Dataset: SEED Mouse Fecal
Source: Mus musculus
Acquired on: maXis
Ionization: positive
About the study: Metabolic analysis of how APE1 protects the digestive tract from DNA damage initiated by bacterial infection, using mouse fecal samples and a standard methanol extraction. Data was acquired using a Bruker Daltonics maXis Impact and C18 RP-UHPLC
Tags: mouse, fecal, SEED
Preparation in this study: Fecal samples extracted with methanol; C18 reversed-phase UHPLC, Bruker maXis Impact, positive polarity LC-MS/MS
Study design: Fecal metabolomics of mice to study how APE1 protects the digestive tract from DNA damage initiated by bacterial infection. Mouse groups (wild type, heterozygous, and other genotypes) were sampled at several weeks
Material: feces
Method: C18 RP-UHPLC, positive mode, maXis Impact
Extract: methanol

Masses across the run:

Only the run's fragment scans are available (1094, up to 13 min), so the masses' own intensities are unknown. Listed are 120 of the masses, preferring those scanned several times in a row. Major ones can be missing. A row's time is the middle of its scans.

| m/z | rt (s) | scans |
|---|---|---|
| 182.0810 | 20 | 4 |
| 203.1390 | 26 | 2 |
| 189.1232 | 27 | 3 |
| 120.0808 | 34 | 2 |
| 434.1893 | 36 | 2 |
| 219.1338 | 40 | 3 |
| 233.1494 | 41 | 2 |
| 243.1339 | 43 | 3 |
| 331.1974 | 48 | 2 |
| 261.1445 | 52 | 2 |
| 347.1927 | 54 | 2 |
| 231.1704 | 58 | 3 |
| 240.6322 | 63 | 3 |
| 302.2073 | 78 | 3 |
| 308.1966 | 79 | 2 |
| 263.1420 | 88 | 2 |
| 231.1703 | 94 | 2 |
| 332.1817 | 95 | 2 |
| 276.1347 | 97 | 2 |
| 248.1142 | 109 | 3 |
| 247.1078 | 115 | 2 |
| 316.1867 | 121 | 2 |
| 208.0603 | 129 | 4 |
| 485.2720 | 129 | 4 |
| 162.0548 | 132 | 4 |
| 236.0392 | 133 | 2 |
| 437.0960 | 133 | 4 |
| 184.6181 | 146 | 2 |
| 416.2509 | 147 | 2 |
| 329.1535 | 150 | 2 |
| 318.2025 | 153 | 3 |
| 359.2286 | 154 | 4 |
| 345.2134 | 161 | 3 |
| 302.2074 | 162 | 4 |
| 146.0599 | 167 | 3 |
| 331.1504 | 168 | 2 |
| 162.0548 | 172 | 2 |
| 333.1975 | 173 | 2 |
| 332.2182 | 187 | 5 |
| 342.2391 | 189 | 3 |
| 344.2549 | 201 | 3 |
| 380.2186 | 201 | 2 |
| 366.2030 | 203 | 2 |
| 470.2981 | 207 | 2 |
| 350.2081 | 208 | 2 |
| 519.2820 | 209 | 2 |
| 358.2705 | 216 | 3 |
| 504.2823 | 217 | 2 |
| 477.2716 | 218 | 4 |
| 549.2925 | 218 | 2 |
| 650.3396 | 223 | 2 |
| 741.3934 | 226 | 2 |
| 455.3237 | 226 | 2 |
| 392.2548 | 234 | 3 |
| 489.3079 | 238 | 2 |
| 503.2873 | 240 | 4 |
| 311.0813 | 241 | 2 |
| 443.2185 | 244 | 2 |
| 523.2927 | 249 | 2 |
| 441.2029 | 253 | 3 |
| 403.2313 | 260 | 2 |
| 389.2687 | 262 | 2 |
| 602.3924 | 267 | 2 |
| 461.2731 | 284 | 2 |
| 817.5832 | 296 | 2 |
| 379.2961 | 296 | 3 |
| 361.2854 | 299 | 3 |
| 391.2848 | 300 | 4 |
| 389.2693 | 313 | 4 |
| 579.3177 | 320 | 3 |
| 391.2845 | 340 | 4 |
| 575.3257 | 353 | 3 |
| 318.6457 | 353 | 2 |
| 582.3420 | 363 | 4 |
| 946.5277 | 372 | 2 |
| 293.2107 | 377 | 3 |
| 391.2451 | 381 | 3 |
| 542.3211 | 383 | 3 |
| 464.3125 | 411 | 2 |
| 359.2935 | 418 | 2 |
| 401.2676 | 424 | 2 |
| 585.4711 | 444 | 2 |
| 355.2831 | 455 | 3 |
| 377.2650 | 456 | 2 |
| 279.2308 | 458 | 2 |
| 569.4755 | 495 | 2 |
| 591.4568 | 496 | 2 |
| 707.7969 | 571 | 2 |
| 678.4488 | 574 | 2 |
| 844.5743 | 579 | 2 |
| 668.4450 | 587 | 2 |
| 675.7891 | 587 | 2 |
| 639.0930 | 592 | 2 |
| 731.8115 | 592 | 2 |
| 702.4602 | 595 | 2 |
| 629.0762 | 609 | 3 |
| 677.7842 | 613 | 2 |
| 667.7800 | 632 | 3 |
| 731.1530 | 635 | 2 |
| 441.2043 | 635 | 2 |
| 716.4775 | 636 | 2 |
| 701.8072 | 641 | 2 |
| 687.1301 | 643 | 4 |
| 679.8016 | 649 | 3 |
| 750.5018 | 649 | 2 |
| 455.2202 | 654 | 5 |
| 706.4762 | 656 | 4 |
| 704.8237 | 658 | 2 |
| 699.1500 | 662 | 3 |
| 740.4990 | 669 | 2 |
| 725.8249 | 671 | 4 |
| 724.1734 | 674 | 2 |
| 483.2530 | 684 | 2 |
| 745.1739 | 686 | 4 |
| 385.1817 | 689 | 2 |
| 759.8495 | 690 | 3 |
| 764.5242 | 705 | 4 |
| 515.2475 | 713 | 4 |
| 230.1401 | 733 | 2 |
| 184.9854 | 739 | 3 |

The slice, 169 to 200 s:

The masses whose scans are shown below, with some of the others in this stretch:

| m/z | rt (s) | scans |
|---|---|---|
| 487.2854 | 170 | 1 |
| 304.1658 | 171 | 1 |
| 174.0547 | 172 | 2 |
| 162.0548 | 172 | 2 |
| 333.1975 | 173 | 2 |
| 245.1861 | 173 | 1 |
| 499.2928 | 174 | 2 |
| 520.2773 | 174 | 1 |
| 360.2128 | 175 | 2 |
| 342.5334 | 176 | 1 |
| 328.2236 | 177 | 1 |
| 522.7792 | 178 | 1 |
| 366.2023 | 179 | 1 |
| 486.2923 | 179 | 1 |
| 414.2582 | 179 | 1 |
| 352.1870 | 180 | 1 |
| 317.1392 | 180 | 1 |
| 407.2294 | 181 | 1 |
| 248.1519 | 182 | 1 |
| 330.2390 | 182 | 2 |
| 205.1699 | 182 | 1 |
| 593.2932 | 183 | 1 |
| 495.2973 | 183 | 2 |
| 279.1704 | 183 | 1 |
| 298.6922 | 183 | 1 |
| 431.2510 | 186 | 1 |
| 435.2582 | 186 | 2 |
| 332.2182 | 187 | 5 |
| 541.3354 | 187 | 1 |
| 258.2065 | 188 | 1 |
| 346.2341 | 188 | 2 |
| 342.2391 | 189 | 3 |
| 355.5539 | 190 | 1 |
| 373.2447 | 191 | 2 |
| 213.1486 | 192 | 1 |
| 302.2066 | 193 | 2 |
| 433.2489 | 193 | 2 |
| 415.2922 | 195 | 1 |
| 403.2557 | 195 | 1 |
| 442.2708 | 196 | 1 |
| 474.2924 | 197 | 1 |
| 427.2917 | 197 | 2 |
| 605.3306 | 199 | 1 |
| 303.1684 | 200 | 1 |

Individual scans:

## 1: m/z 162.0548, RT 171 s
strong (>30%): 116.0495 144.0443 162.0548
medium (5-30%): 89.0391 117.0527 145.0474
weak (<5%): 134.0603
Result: C9H8NO2+; most likely C9H7NO2 as [M+H]+. No structure assigned.
Annotated peaks:
  89.0391 = C7H5+
  116.0495 = C8H6N+
  144.0443 = C9H6NO+
  162.0548 = C9H8NO2+ (precursor)

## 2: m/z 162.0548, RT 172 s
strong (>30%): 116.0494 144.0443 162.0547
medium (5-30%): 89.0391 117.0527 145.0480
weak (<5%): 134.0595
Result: C9H8NO2+; most likely C9H7NO2 as [M+H]+. No structure assigned.
Annotated peaks:
  89.0391 = C7H5+
  116.0494 = C8H6N+
  144.0443 = C9H6NO+
  162.0547 = C9H8NO2+ (precursor)
Structure candidates for C9H7NO2 [M+H]+, most likely first:
  2,4-Quinolinediol, Oc1cc(O)c2ccccc2n1: 0.11
  2,8-Quinolinediol, O=c1ccc2cccc(O)c2[nH]1: 0.06
  quinoline-2,6-diol, Oc1ccc2nc(O)ccc2c1: 0.04
  7-hydroxy-1H-quinolin-2-one, O=c1ccc2ccc(O)cc2[nH]1: 0.04
  not listed: 0.75

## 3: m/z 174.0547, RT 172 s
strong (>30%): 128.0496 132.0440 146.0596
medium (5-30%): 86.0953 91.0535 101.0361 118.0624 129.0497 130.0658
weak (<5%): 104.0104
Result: The ion is C10H8NO2+.
Annotated peaks:
  91.0535 = C7H7+
  128.0496 = C9H6N+
  130.0658 = C9H8N+
  132.0440 = C8H6NO+
  146.0596 = C9H8NO+

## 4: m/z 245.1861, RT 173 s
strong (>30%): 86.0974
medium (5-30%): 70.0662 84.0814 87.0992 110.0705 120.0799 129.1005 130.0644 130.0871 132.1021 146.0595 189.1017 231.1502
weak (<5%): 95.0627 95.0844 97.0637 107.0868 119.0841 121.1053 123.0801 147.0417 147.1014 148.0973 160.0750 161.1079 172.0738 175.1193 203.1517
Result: C12H25N2O3+; most likely C12H24N2O3 as [M+H]+. No structure assigned. Likely class: Carboxylic acids and derivatives.
Annotated peaks:
  70.0662 = C4H8N+
  84.0814 = C5H10N+
  86.0974 = C5H12N+
  97.0637 = C6H9O+
  130.0644 = C9H8N+
  130.0871 = C6H12NO2+
  132.1021 = C6H14NO2+
Structure candidates for C12H24N2O3 [M+H]+, most likely first:
  Leucylleucine, CC(C)CC(N)C(=O)NC(CC(C)C)C(=O)O: 0.07
  H-Leu-Ile-OH, CCC(C)C(NC(=O)C(N)CC(C)C)C(=O)O: 0.06
  Isoleucylisoleucine, CCC(C)C(N)C(=O)NC(C(=O)O)C(C)CC: 0.03
  not listed: 0.84

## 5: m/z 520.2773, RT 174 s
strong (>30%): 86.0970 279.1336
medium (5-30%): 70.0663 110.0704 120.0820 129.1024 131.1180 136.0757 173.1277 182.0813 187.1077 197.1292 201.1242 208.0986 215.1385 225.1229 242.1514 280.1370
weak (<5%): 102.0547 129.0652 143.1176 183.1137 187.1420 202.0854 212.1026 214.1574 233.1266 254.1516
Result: Ion formula probably C25H38N5O7+.
Annotated peaks:
  86.0970 = C5H12N+
  102.0547 = C4H8NO2+
  110.0704 = C5H8N3+
  129.0652 = C5H9N2O2+
  129.1024 = C6H13N2O+
  131.1180 = C6H15N2O+
  136.0757 = C8H10NO+
  143.1176 = C7H15N2O+
  173.1277 = C8H17N2O2+
  182.0813 = C9H12NO3+
  187.1077 = C8H15N2O3+
  197.1292 = C10H17N2O2+
  201.1242 = C9H17N2O3+
  202.0854 = C12H12NO2+
  208.0986 = C14H12N2+•
  215.1385 = C10H19N2O3+
  225.1229 = C11H17N2O3+
  279.1336 = C14H19N2O4+

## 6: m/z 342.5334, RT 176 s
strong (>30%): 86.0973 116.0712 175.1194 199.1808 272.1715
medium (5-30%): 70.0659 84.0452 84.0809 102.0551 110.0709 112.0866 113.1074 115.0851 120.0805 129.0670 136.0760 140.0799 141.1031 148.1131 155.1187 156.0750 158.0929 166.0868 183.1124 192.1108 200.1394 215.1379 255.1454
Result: Low-mass fragments fit 141.1031 C7H13N2O+, 116.0712 C5H10NO2+, 113.1074 C6H13N2+, 102.0551 C4H8NO2+, 86.0973 C5H12N+, 84.0809 C5H10N+, 84.0452 C4H6NO+, 70.0659 C4H8N+. Often a marker: 86.0973 (leucine or isoleucine immonium), 84.0809 (lysine or pipecolate immonium), 84.0452 (glutamate or glutamine fragment); isomers are possible. Formula: undetermined. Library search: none.

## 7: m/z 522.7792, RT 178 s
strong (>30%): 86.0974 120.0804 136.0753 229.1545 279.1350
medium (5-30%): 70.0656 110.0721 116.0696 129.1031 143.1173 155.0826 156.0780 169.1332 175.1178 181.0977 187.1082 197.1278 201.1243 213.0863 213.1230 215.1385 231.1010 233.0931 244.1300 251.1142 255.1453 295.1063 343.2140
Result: Low-mass fragments fit 129.1031 C6H13N2O+, 116.0696 C5H10NO2+, 86.0974 C5H12N+, 70.0656 C4H8N+. Often a marker: 86.0974 (leucine or isoleucine immonium), 70.0656 (proline immonium); isomers are possible. Formula: undetermined. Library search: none.

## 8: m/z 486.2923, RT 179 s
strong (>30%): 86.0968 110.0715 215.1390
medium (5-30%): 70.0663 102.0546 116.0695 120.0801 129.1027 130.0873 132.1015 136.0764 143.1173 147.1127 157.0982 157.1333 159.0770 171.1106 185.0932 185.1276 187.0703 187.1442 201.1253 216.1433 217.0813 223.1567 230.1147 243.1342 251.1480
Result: C22H40N5O7+; most likely C22H39N5O7 as [M+H]+. No structure assigned. Likely class: Polypeptides.
Annotated peaks:
  86.0968 = C5H12N+
  102.0546 = C4H8NO2+
  110.0715 = C5H8N3+
  129.1027 = C6H13N2O+
  130.0873 = C6H12NO2+
  132.1015 = C6H14NO2+
  136.0764 = C8H10NO+
  143.1173 = C7H15N2O+
  147.1127 = C6H15N2O2+
  157.0982 = C7H13N2O2+
  157.1333 = C8H17N2O+
  159.0770 = C6H11N2O3+
  185.0932 = C8H13N2O3+
  185.1276 = C9H17N2O2+
  187.1442 = C9H19N2O2+
  201.1253 = C12H15N3+•
  215.1390 = C10H19N2O3+
  217.0813 = C8H13N2O5+
  243.1342 = C11H19N2O4+
  251.1480 = C11H23O6+

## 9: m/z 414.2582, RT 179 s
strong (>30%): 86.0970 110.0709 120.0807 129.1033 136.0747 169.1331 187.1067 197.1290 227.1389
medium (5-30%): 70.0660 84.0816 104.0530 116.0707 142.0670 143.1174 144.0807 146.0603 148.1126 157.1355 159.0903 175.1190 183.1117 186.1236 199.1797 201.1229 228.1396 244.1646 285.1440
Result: Low-mass fragments fit 148.1126 C10H14N+, 144.0807 C10H10N+, 129.1033 C6H13N2O+, 116.0707 C5H10NO2+, 86.0970 C5H12N+, 84.0816 C5H10N+, 70.0660 C4H8N+. Often a marker: 86.0970 (leucine or isoleucine immonium), 84.0816 (lysine or pipecolate immonium), 70.0660 (proline immonium); isomers are possible. Formula: undetermined. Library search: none.

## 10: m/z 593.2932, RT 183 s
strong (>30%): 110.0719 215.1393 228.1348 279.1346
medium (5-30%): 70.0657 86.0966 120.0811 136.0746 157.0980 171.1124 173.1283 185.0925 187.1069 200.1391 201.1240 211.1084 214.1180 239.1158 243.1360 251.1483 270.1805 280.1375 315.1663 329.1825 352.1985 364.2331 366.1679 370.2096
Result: Low-mass fragments fit 86.0966 C5H12N+, 70.0657 C4H8N+. Often a marker: 86.0966 (leucine or isoleucine immonium); isomers are possible. Formula: undetermined. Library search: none.

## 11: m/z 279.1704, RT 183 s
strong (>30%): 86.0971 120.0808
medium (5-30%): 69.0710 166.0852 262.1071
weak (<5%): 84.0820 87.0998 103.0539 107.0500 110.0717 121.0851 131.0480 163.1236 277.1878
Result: Formula C15H22N2O3, ion [M+H]+. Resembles H-Leu-Phe-OH (CC(C)CC(N)C(=O)NC(Cc1ccccc1)C(=O)O) but not peak for peak; possibly an isomer. Belongs to Organic acids and derivatives > Carboxylic acids and derivatives.
Annotated peaks:
  69.0710 = C5H9+
  86.0971 = C5H12N+
  166.0852 = C9H12NO2+

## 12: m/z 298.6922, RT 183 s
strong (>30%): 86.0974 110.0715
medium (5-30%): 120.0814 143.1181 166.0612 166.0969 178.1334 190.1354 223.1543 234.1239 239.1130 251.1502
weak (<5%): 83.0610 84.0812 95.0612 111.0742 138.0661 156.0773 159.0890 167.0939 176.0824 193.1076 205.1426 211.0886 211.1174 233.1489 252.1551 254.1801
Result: Low-mass fragments fit 86.0974 C5H12N+. Often a marker: 86.0974 (leucine or isoleucine immonium); isomers are possible. Formula: undetermined. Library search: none.

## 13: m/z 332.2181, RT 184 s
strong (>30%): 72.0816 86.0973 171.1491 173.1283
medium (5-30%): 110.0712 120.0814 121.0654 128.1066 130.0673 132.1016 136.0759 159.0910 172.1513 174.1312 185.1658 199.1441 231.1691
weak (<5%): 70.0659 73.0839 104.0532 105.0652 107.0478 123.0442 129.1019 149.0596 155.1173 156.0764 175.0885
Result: C15H30N3O5+; most likely C15H29N3O5 as [M+H]+. No structure assigned.
Annotated peaks:
  72.0816 = C4H10N+
  86.0973 = C5H12N+
  110.0712 = C5H8N3+
  121.0654 = C8H9O+
  128.1066 = C7H14NO+
  132.1016 = C6H14NO2+
  136.0759 = C8H10NO+
  149.0596 = C9H9O2+
  156.0764 = C6H10N3O2+
  159.0910 = C10H11N2+
  171.1491 = C9H19N2O+
  173.1283 = C8H17N2O2+
  185.1658 = C10H21N2O+
  199.1441 = C10H19N2O2+
  231.1691 = C11H23N2O3+

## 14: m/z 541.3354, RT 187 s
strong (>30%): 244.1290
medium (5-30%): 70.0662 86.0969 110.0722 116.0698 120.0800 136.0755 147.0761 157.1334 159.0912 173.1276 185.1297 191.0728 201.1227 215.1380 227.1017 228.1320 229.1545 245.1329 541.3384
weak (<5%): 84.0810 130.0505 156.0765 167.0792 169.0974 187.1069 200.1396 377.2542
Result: C25H45N6O7+; most likely C25H44N6O7 as [M+H]+. No structure assigned. Likely class: Polypeptides.
Annotated peaks:
  70.0662 = C4H8N+
  84.0810 = C5H10N+
  86.0969 = C5H12N+
  116.0698 = C5H10NO2+
  130.0505 = C5H8NO3+
  136.0755 = C8H10NO+
  147.0761 = C5H11N2O3+
  156.0765 = C6H10N3O2+
  157.1334 = C8H17N2O+
  159.0912 = C10H11N2+
  169.0974 = C8H13N2O2+
  173.1276 = C8H17N2O2+
  185.1297 = C9H17N2O2+
  187.1069 = C8H15N2O3+
  200.1396 = C9H18N3O2+
  201.1227 = C9H17N2O3+
  215.1380 = C10H19N2O3+
  227.1017 = C10H15N2O4+
  229.1545 = C11H21N2O3+
  244.1290 = C10H18N3O4+
  541.3384 = C25H45N6O7+ (precursor)

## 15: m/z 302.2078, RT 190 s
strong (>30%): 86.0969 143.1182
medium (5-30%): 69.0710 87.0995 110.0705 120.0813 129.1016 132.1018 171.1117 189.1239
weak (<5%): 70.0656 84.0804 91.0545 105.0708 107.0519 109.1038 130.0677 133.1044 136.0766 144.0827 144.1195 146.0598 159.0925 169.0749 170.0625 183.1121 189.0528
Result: C14H28N3O4+; most likely C14H27N3O4 as [M+H]+. No structure assigned.
Annotated peaks:
  69.0710 = C5H9+
  84.0804 = C5H10N+
  86.0969 = C5H12N+
  110.0705 = C5H8N3+
  129.1016 = C6H13N2O+
  132.1018 = C6H14NO2+
  143.1182 = C7H15N2O+
  171.1117 = C8H15N2O2+
  189.1239 = C8H17N2O3+
Structure candidates for C14H27N3O4 [M+H]+, most likely first:
  Gly-Ile-Ile, CCC(C)C(NC(=O)C(NC(=O)CN)C(C)CC)C(=O)O: 0.17
  Gly-Leu-Ile, CCC(C)C(NC(=O)C(CC(C)C)NC(=O)CN)C(=O)O: 0.05
  Gly-Ile-Leu, CCC(C)C(NC(=O)CN)C(=O)NC(CC(C)C)C(=O)O: 0.04
  not listed: 0.74

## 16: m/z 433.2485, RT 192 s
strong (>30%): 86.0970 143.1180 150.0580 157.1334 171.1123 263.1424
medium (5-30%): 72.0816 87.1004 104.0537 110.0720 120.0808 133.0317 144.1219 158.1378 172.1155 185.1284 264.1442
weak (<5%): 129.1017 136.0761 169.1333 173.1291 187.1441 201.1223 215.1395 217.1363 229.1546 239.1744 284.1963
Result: C19H37N4O5S+; most likely C19H36N4O5S as [M+H]+. No structure assigned. Likely class: Polypeptides.
Annotated peaks:
  72.0816 = C4H10N+
  86.0970 = C5H12N+
  104.0537 = C4H10NS+
  110.0720 = C5H8N3+
  133.0317 = C5H9O2S+
  143.1180 = C7H15N2O+
  150.0580 = C5H12NO2S+
  157.1334 = C8H17N2O+
  171.1123 = C8H15N2O2+
  173.1291 = C8H17N2O2+
  185.1284 = C9H17N2O2+
  239.1744 = C13H23N2O2+
  263.1424 = C11H23N2O3S+

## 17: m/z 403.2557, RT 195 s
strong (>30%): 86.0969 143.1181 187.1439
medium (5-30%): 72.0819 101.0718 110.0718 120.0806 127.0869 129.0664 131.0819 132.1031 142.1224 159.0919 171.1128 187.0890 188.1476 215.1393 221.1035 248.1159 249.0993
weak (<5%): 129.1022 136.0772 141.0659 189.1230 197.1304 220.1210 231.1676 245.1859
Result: Ion formula probably C18H35N4O6+. This scan alone may not settle the call.
Annotated peaks:
  72.0819 = C4H10N+
  86.0969 = C5H12N+
  101.0718 = C4H9N2O+
  110.0718 = C5H8N3+
  127.0869 = C6H11N2O+
  129.0664 = C5H9N2O2+
  129.1022 = C6H13N2O+
  131.0819 = C5H11N2O2+
  141.0659 = C6H9N2O2+
  142.1224 = C8H16NO+
  143.1181 = C7H15N2O+
  159.0919 = C10H11N2+
  171.1128 = C8H15N2O2+
  187.1439 = C9H19N2O2+
  189.1230 = C8H17N2O3+
  215.1393 = C10H19N2O3+

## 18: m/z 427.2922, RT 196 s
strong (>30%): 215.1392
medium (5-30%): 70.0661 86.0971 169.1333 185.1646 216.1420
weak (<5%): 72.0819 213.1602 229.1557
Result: C21H39N4O5+; most likely C21H38N4O5 as [M+H]+. No structure assigned. Likely class: Polypeptides.
Annotated peaks:
  70.0661 = C4H8N+
  72.0819 = C4H10N+
  86.0971 = C5H12N+
  169.1333 = C9H17N2O+
  185.1646 = C10H21N2O+
  215.1392 = C10H19N2O3+
Structure candidates for C21H38N4O5 [M+H]+, most likely first:
  CC(C)CC(NC(=O)C(N)C(C)C)C(=O)N1CCCC1C(=O)NC(C(=O)O)C(C)C: 0.15
  CCC(C)C(NC(=O)C(N)C(C)C)C(=O)N1CCCC1C(=O)NC(C(=O)O)C(C)C (in silico): 0.07
  not listed: 0.78

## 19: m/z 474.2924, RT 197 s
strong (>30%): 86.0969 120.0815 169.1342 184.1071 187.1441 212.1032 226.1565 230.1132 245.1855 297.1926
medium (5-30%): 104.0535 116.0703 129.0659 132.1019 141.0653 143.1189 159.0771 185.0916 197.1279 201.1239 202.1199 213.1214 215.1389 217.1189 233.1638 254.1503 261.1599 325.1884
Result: C21H40N5O7+; most likely C21H39N5O7 as [M+H]+. No structure assigned.
Annotated peaks:
  86.0969 = C5H12N+
  116.0703 = C5H10NO2+
  129.0659 = C5H9N2O2+
  132.1019 = C6H14NO2+
  141.0653 = C6H9N2O2+
  143.1189 = C7H15N2O+
  159.0771 = C6H11N2O3+
  169.1342 = C9H17N2O+
  184.1071 = C8H14N3O2+
  185.0916 = C8H13N2O3+
  187.1441 = C9H19N2O2+
  197.1279 = C10H17N2O2+
  201.1239 = C9H17N2O3+
  212.1032 = C9H14N3O3+
  213.1214 = C8H15N5O2+•
  215.1389 = C10H19N2O3+
  217.1189 = C9H17N2O4+
  230.1132 = C9H16N3O4+
  233.1638 = C14H21N2O+
  245.1855 = C12H25N2O3+
  254.1503 = C12H20N3O3+

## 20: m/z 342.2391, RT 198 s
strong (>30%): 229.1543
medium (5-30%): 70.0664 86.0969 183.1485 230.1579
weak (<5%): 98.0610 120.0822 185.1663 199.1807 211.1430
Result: [M+H]+, C17H31N3O4, CCC(C)C(N)C(=O)N1CCCC1C(=O)NC(C(=O)O)C(C)CC, diprotin A [level 2] Regioisomers cannot be ruled out by MS2. Class: Carboxylic acids and derivatives.
Annotated peaks:
  86.0969 = C5H12N+
  98.0610 = C5H8NO+
  183.1485 = C10H19N2O+
  211.1430 = C11H19N2O2+
  229.1543 = C11H21N2O3+

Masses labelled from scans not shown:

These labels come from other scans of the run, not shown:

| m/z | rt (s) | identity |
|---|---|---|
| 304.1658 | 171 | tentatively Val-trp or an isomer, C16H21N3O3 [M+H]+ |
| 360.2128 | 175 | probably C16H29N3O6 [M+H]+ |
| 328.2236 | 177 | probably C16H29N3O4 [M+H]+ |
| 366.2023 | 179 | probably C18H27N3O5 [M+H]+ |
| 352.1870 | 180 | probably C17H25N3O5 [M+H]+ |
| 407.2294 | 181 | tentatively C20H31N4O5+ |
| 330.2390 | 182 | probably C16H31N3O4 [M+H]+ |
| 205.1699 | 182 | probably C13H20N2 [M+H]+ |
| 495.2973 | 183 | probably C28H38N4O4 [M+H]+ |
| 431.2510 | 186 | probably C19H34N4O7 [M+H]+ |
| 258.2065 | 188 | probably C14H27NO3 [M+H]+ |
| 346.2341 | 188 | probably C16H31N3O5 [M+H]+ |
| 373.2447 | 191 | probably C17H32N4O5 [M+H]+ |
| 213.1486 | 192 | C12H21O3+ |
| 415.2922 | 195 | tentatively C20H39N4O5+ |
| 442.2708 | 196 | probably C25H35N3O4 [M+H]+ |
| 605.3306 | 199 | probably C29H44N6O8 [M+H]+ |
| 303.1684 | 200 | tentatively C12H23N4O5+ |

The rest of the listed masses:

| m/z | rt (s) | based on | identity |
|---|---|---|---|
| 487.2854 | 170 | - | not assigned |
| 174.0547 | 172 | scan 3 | C10H8NO2+ |
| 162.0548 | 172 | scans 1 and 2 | probably C9H7NO2 [M+H]+ |
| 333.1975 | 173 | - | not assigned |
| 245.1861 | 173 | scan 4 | probably C12H24N2O3 [M+H]+ |
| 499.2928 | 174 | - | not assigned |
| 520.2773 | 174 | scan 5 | tentatively C25H38N5O7+ |
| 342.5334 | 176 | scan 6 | not assigned |
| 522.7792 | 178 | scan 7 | not assigned |
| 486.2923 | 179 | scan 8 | probably C22H39N5O7 [M+H]+ |
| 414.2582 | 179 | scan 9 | not assigned |
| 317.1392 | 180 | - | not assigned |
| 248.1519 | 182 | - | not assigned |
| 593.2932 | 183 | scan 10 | not assigned |
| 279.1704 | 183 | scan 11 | tentatively H-Leu-Phe-OH or an isomer, C15H22N2O3 [M+H]+ |
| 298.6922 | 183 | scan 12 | not assigned |
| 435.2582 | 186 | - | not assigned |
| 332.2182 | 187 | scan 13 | probably C15H29N3O5 [M+H]+ |
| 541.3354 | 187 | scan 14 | probably C25H44N6O7 [M+H]+ |
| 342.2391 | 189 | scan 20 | putatively diprotin A or an isomer, C17H31N3O4 [M+H]+ |
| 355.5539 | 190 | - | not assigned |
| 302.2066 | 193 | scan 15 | probably C14H27N3O4 [M+H]+ |
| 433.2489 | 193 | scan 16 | probably C19H36N4O5S [M+H]+ |
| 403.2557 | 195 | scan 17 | tentatively C18H35N4O6+ |
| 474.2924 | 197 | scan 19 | probably C21H39N5O7 [M+H]+ |
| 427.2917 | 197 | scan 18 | probably C21H38N4O5 [M+H]+ |